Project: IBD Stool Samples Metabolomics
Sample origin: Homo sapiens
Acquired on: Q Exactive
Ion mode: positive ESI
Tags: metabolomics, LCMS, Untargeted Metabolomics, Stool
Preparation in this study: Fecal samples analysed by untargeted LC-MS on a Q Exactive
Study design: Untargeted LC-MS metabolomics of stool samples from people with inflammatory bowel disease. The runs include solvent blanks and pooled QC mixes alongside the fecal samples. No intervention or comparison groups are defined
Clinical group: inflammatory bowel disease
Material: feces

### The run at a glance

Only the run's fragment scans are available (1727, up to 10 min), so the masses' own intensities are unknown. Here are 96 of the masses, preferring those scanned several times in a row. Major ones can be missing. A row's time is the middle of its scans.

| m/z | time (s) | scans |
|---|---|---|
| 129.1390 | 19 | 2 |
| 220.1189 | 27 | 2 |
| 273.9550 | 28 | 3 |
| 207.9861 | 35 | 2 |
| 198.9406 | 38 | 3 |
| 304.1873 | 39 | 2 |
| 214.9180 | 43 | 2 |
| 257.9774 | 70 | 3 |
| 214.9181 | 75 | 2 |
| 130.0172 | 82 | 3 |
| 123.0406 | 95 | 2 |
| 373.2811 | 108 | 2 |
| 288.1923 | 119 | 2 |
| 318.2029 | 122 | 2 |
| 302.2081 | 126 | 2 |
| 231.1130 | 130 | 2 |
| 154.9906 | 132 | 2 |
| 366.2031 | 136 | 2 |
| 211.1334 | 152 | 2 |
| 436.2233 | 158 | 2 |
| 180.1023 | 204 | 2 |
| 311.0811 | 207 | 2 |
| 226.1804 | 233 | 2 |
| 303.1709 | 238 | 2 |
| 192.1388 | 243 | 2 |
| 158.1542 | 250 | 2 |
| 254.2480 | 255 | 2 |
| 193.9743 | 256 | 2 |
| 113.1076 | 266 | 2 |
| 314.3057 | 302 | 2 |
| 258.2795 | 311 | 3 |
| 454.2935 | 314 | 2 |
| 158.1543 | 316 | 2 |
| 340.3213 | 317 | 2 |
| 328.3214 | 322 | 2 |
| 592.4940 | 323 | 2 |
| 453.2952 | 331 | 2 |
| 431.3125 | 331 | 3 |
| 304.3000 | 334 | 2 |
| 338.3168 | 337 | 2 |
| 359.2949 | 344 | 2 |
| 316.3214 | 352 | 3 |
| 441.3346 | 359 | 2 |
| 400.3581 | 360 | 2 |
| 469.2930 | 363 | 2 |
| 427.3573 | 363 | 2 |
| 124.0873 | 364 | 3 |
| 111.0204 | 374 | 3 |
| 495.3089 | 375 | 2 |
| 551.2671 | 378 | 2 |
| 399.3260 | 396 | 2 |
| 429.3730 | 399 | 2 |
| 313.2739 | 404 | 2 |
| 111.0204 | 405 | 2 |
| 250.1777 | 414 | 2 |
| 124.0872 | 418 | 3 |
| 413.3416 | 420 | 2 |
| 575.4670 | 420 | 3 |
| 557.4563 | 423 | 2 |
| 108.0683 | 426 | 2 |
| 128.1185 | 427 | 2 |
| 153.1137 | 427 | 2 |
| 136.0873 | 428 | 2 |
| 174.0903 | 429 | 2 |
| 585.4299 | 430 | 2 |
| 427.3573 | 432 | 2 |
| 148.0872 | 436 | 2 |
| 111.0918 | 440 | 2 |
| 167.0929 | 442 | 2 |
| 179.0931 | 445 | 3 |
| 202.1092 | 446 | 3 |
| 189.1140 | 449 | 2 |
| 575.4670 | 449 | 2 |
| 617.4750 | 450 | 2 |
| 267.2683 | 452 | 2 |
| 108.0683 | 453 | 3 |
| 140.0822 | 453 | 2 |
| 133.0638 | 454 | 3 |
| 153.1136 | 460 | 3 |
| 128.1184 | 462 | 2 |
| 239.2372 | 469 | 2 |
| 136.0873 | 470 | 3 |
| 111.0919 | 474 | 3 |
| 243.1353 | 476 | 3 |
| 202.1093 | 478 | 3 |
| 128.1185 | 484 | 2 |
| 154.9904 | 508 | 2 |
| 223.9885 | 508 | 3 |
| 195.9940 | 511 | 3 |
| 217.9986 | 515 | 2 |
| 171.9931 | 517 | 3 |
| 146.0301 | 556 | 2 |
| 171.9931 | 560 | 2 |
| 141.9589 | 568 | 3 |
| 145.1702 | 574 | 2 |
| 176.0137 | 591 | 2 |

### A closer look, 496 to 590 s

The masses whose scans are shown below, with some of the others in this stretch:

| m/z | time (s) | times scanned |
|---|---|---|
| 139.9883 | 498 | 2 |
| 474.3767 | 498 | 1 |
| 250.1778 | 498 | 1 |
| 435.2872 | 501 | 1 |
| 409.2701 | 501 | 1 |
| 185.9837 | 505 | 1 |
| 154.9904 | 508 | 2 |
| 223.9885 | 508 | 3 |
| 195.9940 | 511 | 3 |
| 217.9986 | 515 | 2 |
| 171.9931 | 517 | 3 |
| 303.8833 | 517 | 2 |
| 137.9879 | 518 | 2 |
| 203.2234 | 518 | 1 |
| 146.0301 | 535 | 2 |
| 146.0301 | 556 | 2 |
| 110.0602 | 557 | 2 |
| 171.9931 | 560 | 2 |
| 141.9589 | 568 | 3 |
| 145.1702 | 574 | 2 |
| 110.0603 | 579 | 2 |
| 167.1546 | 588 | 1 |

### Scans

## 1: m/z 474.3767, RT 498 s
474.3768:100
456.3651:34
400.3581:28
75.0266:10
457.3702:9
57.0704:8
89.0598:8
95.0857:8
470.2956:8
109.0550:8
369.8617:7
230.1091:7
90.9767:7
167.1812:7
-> By mass alone: 95.0857 C7H11+, 89.0598 C4H9O2+, 57.0704 C4H9+. Often a marker: 89.0598 (polyethylene glycol unit); isomers are possible.

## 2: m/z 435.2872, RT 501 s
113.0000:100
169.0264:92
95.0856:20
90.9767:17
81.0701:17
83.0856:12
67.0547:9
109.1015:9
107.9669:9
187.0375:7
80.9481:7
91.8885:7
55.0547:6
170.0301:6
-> C22H44O6P+; most likely C22H43O6P as [M+H]+. No structure assigned. (p = 0.95).
Structure candidates for C22H43O6P [M+H]+, most likely first:
15% CCCCCCCCC=CCCCCCCC=COCC(O)COP(=O)(O)OC (in silico)
85% something else

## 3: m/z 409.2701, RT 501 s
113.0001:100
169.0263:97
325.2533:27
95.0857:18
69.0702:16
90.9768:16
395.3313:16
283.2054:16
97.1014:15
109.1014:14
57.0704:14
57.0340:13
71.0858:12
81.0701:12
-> Peaks explained: 169.0263 C4H10O5P+, 113.0001 CH6O4P+, 95.0857 C7H11+. C20H42O6P+; most likely C20H41O6P as [M+H]+. No structure assigned. (p = 0.84).
Structure candidates for C20H41O6P [M+H]+, most likely first:
19% CCCCCCCCCCCCCCCC1OCC(COP(=O)(O)OC)O1 (in silico)
81% something else

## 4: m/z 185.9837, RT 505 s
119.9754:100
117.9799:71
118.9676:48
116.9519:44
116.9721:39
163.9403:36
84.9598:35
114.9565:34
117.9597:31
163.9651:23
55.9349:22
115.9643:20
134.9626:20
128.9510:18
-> Reads as inorganic or metal-containing ion. (p = 0.80)

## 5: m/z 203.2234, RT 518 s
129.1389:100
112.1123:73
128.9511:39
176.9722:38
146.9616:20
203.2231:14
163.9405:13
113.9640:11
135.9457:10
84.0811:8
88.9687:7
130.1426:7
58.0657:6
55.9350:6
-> Fragment formulas: 129.1389 C7H17N2+, 84.0811 C5H10N+, 58.0657 C3H8N+. Likely Spermine, NCCCNCCCCNCCCN or a close isomer (C10H26N4, [M+H]+). Much of the strong signal is not assigned to this ion.

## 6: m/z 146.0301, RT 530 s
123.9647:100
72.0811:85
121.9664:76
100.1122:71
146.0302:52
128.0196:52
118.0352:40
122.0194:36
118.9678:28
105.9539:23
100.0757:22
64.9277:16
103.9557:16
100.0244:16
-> Mass differences fit H2O to 128.0196, CO to 118.0352, CH2O2 to 100.0244.

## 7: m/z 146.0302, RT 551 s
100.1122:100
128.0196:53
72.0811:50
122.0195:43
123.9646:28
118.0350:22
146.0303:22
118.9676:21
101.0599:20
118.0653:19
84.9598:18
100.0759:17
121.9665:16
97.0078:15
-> Mass differences fit H2O to 128.0196, CO to 118.0350.

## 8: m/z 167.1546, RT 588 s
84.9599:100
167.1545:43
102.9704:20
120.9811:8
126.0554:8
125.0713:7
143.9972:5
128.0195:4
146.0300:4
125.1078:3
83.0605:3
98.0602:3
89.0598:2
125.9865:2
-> Ion formula probably C10H19N2+. This spectrum alone may not be enough to confirm it. Much of the strong signal is not assigned to this ion.

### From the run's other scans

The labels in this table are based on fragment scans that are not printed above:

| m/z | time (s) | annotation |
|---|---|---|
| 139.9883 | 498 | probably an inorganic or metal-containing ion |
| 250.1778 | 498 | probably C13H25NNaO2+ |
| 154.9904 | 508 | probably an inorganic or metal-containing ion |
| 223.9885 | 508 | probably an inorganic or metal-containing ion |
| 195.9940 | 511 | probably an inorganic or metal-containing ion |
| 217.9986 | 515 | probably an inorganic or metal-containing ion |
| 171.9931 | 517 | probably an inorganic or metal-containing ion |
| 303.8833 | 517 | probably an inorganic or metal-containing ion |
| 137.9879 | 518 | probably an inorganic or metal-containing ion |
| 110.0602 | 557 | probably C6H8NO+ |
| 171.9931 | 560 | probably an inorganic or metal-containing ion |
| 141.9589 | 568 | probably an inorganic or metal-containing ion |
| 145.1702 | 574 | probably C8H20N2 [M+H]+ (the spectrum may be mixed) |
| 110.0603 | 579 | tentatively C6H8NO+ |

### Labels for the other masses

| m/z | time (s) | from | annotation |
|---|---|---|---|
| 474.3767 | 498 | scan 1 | unknown |
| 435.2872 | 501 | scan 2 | probably C22H43O6P [M+H]+ |
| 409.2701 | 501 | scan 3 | probably C20H41O6P [M+H]+ |
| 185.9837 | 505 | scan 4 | probably an inorganic or metal-containing ion |
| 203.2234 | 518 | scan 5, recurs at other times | likely Spermine or an isomer, C10H26N4 [M+H]+ (the spectrum may be mixed) (perhaps background, or a peak's tail) |
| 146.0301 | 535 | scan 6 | unknown |
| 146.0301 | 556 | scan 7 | unknown |
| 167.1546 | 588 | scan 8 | tentatively C10H19N2+ (the spectrum may be mixed) |